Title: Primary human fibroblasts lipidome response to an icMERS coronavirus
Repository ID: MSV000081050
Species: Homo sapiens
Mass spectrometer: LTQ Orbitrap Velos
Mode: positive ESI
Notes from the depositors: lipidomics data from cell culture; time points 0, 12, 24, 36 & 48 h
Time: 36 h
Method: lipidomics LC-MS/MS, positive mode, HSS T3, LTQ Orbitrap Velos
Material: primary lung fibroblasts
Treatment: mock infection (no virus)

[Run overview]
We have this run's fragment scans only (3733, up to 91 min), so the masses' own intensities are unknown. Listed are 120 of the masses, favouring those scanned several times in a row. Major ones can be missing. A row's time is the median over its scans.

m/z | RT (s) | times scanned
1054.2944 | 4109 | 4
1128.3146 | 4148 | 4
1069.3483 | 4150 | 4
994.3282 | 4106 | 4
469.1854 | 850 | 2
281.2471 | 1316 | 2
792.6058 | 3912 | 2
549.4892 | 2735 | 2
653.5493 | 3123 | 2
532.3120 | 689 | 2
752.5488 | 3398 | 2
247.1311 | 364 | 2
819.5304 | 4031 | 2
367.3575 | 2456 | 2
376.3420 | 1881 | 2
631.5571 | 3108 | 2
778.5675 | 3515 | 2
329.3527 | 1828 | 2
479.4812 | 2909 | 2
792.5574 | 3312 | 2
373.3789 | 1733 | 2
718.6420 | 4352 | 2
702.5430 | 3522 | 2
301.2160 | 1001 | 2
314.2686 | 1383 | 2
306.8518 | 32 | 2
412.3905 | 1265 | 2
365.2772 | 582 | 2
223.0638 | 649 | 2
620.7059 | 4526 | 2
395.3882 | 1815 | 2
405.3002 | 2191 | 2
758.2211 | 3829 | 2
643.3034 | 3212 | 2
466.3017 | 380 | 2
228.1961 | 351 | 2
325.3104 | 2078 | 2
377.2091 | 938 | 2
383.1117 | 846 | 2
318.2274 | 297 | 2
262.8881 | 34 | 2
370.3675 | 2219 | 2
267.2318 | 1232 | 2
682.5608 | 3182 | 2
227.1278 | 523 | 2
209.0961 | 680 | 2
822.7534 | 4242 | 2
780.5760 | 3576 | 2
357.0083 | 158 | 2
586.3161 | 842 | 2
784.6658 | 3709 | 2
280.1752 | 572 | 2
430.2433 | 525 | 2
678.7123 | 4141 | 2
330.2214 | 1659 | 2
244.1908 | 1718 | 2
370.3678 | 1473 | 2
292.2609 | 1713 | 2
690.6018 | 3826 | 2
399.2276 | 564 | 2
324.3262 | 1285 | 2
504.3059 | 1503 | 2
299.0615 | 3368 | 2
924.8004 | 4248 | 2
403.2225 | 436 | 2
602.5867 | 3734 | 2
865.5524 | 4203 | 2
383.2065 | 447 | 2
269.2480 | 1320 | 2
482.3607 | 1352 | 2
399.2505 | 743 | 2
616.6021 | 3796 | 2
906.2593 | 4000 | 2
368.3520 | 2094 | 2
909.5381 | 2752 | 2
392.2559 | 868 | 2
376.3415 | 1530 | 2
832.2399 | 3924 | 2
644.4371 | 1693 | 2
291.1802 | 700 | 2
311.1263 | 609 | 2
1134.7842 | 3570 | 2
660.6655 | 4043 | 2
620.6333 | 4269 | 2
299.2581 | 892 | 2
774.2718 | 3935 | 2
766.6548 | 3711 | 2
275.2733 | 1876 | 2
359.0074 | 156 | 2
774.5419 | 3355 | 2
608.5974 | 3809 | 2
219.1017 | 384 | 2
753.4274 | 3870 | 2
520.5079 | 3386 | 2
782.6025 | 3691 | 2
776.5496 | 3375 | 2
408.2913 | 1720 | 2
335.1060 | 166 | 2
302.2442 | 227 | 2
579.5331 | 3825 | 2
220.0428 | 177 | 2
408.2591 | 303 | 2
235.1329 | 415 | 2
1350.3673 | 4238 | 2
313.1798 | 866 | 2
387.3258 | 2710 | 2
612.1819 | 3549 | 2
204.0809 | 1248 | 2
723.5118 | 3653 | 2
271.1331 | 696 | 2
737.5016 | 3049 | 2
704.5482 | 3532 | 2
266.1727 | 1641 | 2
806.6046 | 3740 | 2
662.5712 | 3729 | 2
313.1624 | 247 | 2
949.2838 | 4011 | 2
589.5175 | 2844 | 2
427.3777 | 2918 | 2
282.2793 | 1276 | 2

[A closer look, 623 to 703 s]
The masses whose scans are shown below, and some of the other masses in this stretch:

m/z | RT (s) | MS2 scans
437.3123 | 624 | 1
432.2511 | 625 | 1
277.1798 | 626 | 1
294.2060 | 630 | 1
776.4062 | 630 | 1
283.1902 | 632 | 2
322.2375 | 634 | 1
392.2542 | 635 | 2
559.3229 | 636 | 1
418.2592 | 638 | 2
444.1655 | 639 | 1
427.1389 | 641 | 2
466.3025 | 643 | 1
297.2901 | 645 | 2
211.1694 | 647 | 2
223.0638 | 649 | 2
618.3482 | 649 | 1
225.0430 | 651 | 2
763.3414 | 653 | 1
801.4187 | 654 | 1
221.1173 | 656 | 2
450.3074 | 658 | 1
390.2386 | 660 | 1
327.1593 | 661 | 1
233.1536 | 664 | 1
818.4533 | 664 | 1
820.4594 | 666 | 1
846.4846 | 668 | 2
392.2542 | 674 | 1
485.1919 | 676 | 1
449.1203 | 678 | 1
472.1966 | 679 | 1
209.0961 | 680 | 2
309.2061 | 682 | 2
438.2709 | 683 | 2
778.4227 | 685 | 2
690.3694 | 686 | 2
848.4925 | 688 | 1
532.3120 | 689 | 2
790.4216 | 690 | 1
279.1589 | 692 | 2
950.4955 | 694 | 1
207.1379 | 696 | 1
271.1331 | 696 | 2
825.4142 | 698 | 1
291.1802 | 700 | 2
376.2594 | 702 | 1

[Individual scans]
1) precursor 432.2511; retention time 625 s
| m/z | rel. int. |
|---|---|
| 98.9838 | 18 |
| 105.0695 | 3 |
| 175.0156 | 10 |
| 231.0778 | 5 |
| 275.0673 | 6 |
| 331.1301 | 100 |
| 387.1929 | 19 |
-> Precursor loses C2H7N to 387.1929. Formula candidates: C21H39NO6P+, score 0.49.

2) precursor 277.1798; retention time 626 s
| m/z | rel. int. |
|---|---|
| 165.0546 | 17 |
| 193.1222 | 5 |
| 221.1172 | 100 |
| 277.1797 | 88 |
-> Ion formula C17H25O3+; adduct and structure open.
Peak assignments:
- 165.0546 C9H9O3+ loss of C8H16
- 193.1222 C12H17O2+ loss of C5H8O
- 221.1172 C13H17O3+ loss of C4H8
- 277.1797 C17H25O3+ precursor

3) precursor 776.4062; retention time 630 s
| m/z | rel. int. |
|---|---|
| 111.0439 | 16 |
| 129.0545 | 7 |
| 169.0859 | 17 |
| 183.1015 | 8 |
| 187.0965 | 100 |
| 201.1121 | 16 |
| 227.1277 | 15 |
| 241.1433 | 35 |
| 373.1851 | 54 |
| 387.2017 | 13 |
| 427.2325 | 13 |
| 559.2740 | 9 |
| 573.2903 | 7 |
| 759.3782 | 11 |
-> Ion C37H62NO16+, likely [M+NH4]+ of C37H58O16; structure open.
Peak assignments:
- 111.0439 C6H7O2+
- 129.0545 C6H9O3+
- 169.0859 C9H13O3+
- 183.1015 C10H15O3+
- 187.0965 C9H15O4+
- 201.1121 C10H17O4+
- 227.1277 C12H19O4+
- 241.1433 C13H21O4+
- 373.1851 C18H29O8+
- 387.2017 C19H31O8+
- 427.2325 C22H35O8+
- 559.2740 C27H43O12+
- 573.2903 C28H45O12+
- 759.3782 C37H59O16+ loss of NH3

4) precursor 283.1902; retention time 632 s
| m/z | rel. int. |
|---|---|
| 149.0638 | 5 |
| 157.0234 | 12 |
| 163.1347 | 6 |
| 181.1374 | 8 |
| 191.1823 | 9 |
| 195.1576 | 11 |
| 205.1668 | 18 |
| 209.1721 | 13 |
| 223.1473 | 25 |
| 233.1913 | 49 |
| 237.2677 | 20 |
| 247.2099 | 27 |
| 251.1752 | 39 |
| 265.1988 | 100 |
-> Tentative composition C16H27O4+. This scan alone may not settle the call. Some main peaks are unassigned, so the spectrum may be mixed.

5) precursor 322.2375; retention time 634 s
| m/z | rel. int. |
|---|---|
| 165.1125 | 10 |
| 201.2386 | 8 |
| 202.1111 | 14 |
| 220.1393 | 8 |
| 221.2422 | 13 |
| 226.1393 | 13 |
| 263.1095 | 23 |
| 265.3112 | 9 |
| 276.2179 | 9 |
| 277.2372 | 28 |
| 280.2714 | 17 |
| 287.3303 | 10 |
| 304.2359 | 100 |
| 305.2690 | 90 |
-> Tentative composition C19H32NO3+. Some main peaks are unassigned, so the spectrum may be mixed.

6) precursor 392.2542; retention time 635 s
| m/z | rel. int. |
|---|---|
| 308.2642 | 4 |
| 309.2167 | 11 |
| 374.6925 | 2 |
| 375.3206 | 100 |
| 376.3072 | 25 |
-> Ion formula C21H34N3O4+; adduct and structure open. This scan alone may not settle the call. Some main peaks are unassigned, so the spectrum may be mixed.

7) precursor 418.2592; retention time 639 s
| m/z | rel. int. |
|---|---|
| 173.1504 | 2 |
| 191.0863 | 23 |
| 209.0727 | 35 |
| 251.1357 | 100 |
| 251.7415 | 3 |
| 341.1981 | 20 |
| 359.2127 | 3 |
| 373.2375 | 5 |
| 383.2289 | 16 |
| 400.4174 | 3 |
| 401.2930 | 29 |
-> Ion formula C24H36NO5+; adduct and structure open. This scan alone may not settle the call. Some main peaks are unassigned, so the spectrum may be mixed.

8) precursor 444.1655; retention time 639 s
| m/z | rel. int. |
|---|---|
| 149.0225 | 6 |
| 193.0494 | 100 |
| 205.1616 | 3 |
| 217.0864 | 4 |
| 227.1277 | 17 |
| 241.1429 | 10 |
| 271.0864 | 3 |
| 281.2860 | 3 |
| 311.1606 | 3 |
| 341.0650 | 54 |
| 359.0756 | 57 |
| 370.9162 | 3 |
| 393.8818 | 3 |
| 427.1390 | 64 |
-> Ion C23H26NO8+, likely [M+NH4]+ of C23H22O8; structure open.
Peak assignments:
- 149.0225 C8H5O3+
- 193.0494 C10H9O4+
- 217.0864 C13H13O3+
- 227.1277 C12H19O4+
- 241.1429 C13H21O4+
- 341.0650 C18H13O7+ loss of C5H13NO
- 359.0756 C18H15O8+ loss of C5H11N
- 427.1390 C23H23O8+ loss of NH3
Chance of each structure for C23H22O8 [M+NH4]+:
- O=C1OCCCCCOC(=O)c2ccc(cc2)C(=O)OCCOC(=O)c2ccc1cc2 (in silico): 0.10
- CC1(C)COC(=O)c2ccc(cc2)C(=O)OCCOC(=O)c2ccc(cc2)C(=O)OC1 (in silico): 0.07
- none of these: 0.83

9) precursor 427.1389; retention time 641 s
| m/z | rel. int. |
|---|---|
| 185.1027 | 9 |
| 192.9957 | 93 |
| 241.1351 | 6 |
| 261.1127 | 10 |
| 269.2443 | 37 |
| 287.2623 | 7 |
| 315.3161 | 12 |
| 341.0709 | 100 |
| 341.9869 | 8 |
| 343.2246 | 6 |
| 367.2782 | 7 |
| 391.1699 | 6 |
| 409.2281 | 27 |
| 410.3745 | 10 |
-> Comes out with scan 8, and together they fit one molecule, C23H22O8, as [M+NH4]+ there and [M+H]+ here. So this ion is probably C23H23O8+.

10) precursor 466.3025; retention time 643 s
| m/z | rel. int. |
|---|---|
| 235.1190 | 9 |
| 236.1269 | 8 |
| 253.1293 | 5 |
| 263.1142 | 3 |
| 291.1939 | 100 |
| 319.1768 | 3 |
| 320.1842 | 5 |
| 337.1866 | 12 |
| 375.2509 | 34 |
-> No confident match or formula.

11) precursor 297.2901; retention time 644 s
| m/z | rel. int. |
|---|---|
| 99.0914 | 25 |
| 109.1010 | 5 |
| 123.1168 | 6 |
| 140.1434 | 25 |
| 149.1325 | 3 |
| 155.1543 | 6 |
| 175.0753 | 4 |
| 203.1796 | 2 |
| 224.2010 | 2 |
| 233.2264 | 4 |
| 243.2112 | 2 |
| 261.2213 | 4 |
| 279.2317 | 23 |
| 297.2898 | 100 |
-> Ion C18H37N2O+, likely [M+H]+ of C18H36N2O; structure open.
Peak assignments:
- 99.0914 C5H11N2+ loss of C13H26O
- 109.1010 C8H13+ loss of C10H24N2O
- 123.1168 C9H15+ loss of C9H22N2O
- 140.1434 C9H18N+ loss of C9H19NO
- 149.1325 C11H17+
- 155.1543 C9H19N2+ loss of C9H18O
- 224.2010 C14H26NO+ loss of C4H11N
- 233.2264 C17H29+
- 297.2898 C18H37N2O+ precursor
Chance of each structure for C18H36N2O [M+H]+:
- N-(2,2,6,6-tetramethylpiperidin-4-yl)nonanamide, CCCCCCCCC(=O)NC1CC(C)(C)NC(C)(C)C1: 0.16
- CC1(C)CC(OC2CC(C)(C)NC(C)(C)C2)CC(C)(C)N1: 0.14
- CC1(C)CCCC(C)(C)N1N1C(C)(C)CC(O)CC1(C)C: 0.10
- none of these: 0.60

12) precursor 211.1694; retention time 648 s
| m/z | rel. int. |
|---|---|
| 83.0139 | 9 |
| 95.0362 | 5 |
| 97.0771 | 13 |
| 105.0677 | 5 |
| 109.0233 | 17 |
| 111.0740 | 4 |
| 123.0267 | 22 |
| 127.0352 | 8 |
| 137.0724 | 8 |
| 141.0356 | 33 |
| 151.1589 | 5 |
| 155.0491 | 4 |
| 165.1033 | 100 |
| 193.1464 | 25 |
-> Ion formula C13H23O2+; adduct and structure open. This scan alone may not settle the call. Some main peaks are unassigned, so the spectrum may be mixed.

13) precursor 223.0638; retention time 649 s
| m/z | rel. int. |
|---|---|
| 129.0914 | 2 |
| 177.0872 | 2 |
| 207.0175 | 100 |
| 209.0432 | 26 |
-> Likely siloxane background ion. This scan alone may not settle the call.

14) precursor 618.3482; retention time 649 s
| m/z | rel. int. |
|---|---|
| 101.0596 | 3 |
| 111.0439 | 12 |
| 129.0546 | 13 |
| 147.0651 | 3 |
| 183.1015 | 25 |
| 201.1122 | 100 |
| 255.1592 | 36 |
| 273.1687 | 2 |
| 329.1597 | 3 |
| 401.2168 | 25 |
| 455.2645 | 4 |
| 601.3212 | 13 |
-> [M+NH4]+ of C30H48O12, probably (AA-BD)3 cyclic, O=C1CCCCC(=O)OCCCCOC(=O)CCCCC(=O)OCCCCOC(=O)CCCCC(=O)OCCCCO1. Likely class: Carboxylic acids and derivatives.
Peak assignments:
- 111.0439 C6H7O2+
- 129.0546 C6H9O3+
- 183.1015 C10H15O3+
- 201.1122 C10H17O4+
- 255.1592 C14H23O4+
- 401.2168 C20H33O8+
- 455.2645 C24H39O8+ loss of C6H13NO4
- 601.3212 C30H49O12+ loss of NH3
Chance of each structure for C30H48O12 [M+NH4]+:
- (AA-BD)3 cyclic, O=C1CCCCC(=O)OCCCCOC(=O)CCCCC(=O)OCCCCOC(=O)CCCCC(=O)OCCCCO1: 0.82
- none of these: 0.18

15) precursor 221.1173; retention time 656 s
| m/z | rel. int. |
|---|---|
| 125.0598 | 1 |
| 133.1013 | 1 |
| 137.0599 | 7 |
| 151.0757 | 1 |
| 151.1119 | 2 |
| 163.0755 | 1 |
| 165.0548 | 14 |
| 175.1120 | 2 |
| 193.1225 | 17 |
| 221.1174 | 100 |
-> Ion formula C13H17O3+; adduct and structure open.
Peak assignments:
- 125.0598 C7H9O2+ loss of C6H8O
- 133.1013 C10H13+ loss of C3H4O3
- 137.0599 C8H9O2+ loss of C5H8O
- 151.1119 C10H15O+ loss of C3H2O2
- 165.0548 C9H9O3+ loss of C4H8
- 175.1120 C12H15O+ loss of CH2O2
- 193.1225 C12H17O2+ loss of CO
- 221.1174 C13H17O3+ precursor

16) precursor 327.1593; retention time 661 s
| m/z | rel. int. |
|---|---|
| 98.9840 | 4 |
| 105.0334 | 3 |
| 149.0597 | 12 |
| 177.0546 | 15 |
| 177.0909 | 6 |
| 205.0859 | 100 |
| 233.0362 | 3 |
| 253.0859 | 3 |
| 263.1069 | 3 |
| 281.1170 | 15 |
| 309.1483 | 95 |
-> Ion formula C20H23O4+; adduct and structure open.
Peak assignments:
- 149.0597 C9H9O2+ loss of C11H14O2
- 177.0546 C10H9O3+ loss of C10H14O
- 177.0909 C11H13O2+ loss of C9H10O2
- 205.0859 C12H13O3+ loss of C8H10O
- 281.1170 C18H17O3+ loss of C2H6O
- 309.1483 C20H21O3+ loss of H2O

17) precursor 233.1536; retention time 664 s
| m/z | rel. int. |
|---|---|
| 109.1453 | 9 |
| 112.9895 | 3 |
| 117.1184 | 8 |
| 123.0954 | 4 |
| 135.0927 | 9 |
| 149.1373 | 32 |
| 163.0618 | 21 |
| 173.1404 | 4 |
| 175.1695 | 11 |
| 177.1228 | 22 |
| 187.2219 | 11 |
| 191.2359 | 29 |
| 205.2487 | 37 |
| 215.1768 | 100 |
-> Ion formula C15H21O2+; adduct and structure open. This scan alone may not settle the call. Some main peaks are unassigned, so the spectrum may be mixed.

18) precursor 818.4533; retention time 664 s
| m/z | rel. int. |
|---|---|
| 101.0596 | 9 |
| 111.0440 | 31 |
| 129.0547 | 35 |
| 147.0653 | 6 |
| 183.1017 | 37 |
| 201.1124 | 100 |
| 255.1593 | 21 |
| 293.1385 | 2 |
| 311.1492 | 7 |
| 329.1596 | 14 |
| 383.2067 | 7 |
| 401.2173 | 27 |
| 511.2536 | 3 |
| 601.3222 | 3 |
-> Tentatively O=C1CCCCC(=O)OCCCCOC(=O)CCCCC(=O)OCCCCOC(=O)CCCCC(=O)OCCCCOC(=O)CCCCC(=O)OCCCCO1 (C40H64O16, [M+NH4]+).
Peak assignments:
- 101.0596 C5H9O2+
- 111.0440 C6H7O2+
- 129.0547 C6H9O3+
- 147.0653 C6H11O4+
- 183.1017 C10H15O3+
- 201.1124 C10H17O4+
- 255.1593 C14H23O4+
- 311.1492 C16H23O6+
- 329.1596 C16H25O7+
- 383.2067 C20H31O7+
- 401.2173 C20H33O8+
Chance of each structure for C40H64O16 [M+NH4]+:
- O=C1CCCCC(=O)OCCCCOC(=O)CCCCC(=O)OCCCCOC(=O)CCCCC(=O)OCCCCOC(=O)CCCCC(=O)OCCCCO1: 0.61
- none of these: 0.39

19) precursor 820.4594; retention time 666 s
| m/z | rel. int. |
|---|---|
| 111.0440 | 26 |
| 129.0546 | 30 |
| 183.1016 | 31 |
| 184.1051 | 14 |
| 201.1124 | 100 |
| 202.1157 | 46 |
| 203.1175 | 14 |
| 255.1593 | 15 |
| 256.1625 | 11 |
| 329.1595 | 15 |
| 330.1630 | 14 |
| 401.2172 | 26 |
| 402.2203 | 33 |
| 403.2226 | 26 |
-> Tentative composition C40H68NO16+. What was isolated is the M+2 isotope of that ion.

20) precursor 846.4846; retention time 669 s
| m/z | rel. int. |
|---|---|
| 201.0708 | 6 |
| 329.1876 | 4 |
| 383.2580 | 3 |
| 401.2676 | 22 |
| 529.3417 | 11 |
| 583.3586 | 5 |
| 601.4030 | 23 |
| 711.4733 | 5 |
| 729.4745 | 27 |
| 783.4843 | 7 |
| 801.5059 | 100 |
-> Tentative composition C42H72NO16+. This scan alone may not settle the call. Some main peaks are unassigned, so the spectrum may be mixed.

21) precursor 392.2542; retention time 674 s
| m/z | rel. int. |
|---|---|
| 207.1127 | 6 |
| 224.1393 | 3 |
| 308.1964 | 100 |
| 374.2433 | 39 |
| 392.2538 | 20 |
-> Ion C21H34N3O4+, likely [M+H]+ of C21H33N3O4; structure open. Likely class: Benzene and substituted derivatives.
Peak assignments:
- 207.1127 C11H15N2O2+ loss of C10H19NO2
- 308.1964 C16H26N3O3+ loss of C5H8O
- 374.2433 C21H32N3O3+ loss of H2O
- 392.2538 C21H34N3O4+ precursor
Chance of each structure for C21H33N3O4 [M+H]+:
- CC(C)(C)C(=O)Nc1cc(NC(=O)C(C)(C)C)c(O)c(NC(=O)C(C)(C)C)c1 (in silico): 0.04
- CC(C)CC(=O)Nc1cc(NC(=O)CC(C)C)c(O)c(NC(=O)CC(C)C)c1 (in silico): 0.04
- CCCCC(=O)Nc1cc(NC(=O)CCCC)c(O)c(NC(=O)CCCC)c1 (in silico): 0.03
- none of these: 0.89

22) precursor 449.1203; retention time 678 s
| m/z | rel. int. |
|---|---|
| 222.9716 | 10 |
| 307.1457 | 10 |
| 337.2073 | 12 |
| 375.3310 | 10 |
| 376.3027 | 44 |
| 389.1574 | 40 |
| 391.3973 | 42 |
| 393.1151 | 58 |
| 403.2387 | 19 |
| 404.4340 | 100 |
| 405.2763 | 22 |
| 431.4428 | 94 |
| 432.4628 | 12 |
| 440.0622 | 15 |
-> Tentative composition C23H22NaO8+.

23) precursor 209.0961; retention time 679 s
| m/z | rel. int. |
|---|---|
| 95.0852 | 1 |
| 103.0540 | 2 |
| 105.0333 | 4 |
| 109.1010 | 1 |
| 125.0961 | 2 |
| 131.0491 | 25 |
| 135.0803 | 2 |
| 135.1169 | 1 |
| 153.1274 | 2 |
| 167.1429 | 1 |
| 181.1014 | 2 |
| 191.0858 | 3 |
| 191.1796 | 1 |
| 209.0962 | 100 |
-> Tentatively Chalcone, O=C(C=Cc1ccccc1)c1ccccc1 (C15H12O, [M+H]+).
Peak assignments:
- 103.0540 C8H7+ loss of C7H6O
- 105.0333 C7H5O+ loss of C8H8
- 131.0491 C9H7O+ loss of C6H6
- 181.1014 C14H13+ loss of CO
- 191.0858 C15H11+ loss of H2O
- 209.0962 C15H13O+ precursor
Chance of each structure for C15H12O [M+H]+:
- Chalcone, O=C(C=Cc1ccccc1)c1ccccc1: 0.65
- none of these: 0.35

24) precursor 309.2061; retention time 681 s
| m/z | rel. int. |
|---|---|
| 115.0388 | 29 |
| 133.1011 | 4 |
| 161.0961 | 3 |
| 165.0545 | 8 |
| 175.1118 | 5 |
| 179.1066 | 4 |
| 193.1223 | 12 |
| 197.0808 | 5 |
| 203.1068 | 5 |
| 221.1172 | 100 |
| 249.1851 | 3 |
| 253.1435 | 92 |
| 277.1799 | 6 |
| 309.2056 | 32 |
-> Ion formula C18H29O4+; adduct and structure open.
Peak assignments:
- 115.0388 C5H7O3+ loss of C13H22O
- 165.0545 C9H9O3+ loss of C9H20O
- 175.1118 C12H15O+ loss of C6H14O3
- 193.1223 C12H17O2+ loss of C6H12O2
- 197.0808 C10H13O4+ loss of C8H16
- 221.1172 C13H17O3+ loss of C5H12O
- 253.1435 C14H21O4+ loss of C4H8
- 277.1799 C17H25O3+ loss of CH4O
- 309.2056 C18H29O4+ precursor

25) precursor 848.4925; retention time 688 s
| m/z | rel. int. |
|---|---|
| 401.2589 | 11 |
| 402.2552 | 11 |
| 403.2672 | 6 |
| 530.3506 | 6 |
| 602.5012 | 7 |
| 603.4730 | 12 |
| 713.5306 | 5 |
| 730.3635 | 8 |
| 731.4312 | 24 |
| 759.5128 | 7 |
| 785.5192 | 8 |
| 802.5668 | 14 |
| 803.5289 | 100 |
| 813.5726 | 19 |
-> Tentative composition C42H72NO16+. What was isolated is the M+2 isotope of that ion.

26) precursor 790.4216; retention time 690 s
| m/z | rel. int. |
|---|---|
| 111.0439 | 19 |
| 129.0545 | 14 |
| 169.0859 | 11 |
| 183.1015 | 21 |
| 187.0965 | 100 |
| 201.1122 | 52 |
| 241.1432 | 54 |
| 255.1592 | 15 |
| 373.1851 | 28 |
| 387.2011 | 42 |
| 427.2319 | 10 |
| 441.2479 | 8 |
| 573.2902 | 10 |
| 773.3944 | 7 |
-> Ion C38H64NO16+, likely [M+NH4]+ of C38H60O16; structure open.
Peak assignments:
- 111.0439 C6H7O2+
- 129.0545 C6H9O3+
- 169.0859 C9H13O3+
- 183.1015 C10H15O3+
- 187.0965 C9H15O4+
- 201.1122 C10H17O4+
- 241.1432 C13H21O4+
- 255.1592 C14H23O4+
- 373.1851 C18H29O8+
- 387.2011 C19H31O8+
- 427.2319 C22H35O8+
- 441.2479 C23H37O8+
- 573.2902 C28H45O12+
- 773.3944 C38H61O16+ loss of NH3

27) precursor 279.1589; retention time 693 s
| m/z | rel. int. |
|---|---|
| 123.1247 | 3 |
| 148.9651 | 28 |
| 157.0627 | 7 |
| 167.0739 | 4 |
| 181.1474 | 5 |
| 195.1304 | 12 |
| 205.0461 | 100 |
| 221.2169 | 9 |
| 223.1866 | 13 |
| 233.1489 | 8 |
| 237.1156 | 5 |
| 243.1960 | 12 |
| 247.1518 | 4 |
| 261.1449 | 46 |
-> Tentative composition C16H23O4+. Some main peaks are unassigned, so the spectrum may be mixed.

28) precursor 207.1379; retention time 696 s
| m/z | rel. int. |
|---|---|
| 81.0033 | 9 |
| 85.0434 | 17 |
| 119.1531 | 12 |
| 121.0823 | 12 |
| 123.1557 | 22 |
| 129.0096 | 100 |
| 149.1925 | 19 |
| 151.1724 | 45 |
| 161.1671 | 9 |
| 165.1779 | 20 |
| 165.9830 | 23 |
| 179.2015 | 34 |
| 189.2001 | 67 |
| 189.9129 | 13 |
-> Ion formula C13H19O2+; adduct and structure open. This scan alone may not settle the call. Some main peaks are unassigned, so the spectrum may be mixed.

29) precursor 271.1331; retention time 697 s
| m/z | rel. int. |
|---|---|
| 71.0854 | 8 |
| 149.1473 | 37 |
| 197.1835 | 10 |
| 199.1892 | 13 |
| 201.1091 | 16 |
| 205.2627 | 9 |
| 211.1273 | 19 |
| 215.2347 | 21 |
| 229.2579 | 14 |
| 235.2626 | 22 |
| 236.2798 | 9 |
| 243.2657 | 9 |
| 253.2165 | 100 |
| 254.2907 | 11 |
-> Ion formula C17H19O3+; adduct and structure open. This scan alone may not settle the call. Some main peaks are unassigned, so the spectrum may be mixed.

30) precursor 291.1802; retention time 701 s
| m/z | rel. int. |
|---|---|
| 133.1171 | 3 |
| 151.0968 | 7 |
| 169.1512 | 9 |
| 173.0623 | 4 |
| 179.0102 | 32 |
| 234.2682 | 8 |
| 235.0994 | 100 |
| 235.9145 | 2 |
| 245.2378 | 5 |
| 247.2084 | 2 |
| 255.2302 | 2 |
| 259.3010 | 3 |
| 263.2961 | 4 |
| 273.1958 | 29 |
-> Tentative composition C14H27O6+. This ion alone may not settle the call. Some main peaks are unassigned, so the spectrum may be mixed.

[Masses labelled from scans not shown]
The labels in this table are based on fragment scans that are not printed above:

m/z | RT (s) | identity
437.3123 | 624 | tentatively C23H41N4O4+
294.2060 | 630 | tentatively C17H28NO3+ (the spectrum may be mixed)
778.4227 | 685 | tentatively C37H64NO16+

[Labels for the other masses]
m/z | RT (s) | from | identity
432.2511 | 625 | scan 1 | unlabelled
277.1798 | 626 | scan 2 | C17H25O3+
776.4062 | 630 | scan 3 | probably C37H58O16 [M+NH4]+
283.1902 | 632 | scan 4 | tentatively C16H27O4+ (the spectrum may be mixed)
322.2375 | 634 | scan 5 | tentatively C19H32NO3+ (the spectrum may be mixed)
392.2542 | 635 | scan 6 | probably C21H34N3O4+ (the spectrum may be mixed)
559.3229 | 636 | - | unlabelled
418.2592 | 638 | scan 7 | probably C24H36NO5+ (the spectrum may be mixed)
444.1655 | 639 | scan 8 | probably C23H22O8 [M+NH4]+
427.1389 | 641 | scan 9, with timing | probably [M+H]+ of the molecule that gives 444.1655 (C23H22O8)
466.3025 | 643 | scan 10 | unlabelled
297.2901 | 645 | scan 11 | probably C18H36N2O [M+H]+
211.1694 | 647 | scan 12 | probably C13H23O2+ (the spectrum may be mixed)
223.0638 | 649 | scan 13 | probably a siloxane background ion
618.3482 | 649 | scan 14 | likely (AA-BD)3 cyclic, C30H48O12 [M+NH4]+, usually a lab contaminant
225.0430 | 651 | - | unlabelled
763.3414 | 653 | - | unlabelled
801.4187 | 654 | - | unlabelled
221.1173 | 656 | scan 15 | C13H17O3+
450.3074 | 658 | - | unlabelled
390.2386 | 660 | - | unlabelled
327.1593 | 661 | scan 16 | C20H23O4+
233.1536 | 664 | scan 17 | probably C15H21O2+ (the spectrum may be mixed)
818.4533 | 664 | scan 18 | tentatively O=C1CCCCC(=O)OCCCCOC(=O)CCCCC(=O)OCCCCOC(=O)CCCCC(=O)OCCCCOC(=O)CCCCC(=O)OCCCCO1, C40H64O16 [M+NH4]+, usually a lab contaminant
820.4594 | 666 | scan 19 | perhaps an isotope peak of C40H68NO16+
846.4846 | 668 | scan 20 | tentatively C42H72NO16+ (the spectrum may be mixed)
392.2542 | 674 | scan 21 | probably C21H33N3O4 [M+H]+
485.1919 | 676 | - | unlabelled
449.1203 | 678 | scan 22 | tentatively C23H22NaO8+
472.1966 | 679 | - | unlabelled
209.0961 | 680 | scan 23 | tentatively Chalcone, C15H12O [M+H]+
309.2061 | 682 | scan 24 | C18H29O4+
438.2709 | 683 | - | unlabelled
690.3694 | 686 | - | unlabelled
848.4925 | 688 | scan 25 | perhaps an isotope peak of C42H72NO16+
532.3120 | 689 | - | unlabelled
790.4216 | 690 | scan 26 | probably C38H60O16 [M+NH4]+
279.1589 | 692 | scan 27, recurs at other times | tentatively C16H23O4+ (the spectrum may be mixed) (perhaps background, or a peak's tail)
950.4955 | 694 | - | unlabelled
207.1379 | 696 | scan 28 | probably C13H19O2+ (the spectrum may be mixed)
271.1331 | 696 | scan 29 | probably C17H19O3+ (the spectrum may be mixed)
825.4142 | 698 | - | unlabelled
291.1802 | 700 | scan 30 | tentatively C14H27O6+ (the spectrum may be mixed)
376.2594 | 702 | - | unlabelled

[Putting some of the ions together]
- At 639 s, 2 masses probably come from one molecule, C23H22O8: 444.1655 [M+NH4]+ and 427.1389 [M+H]+.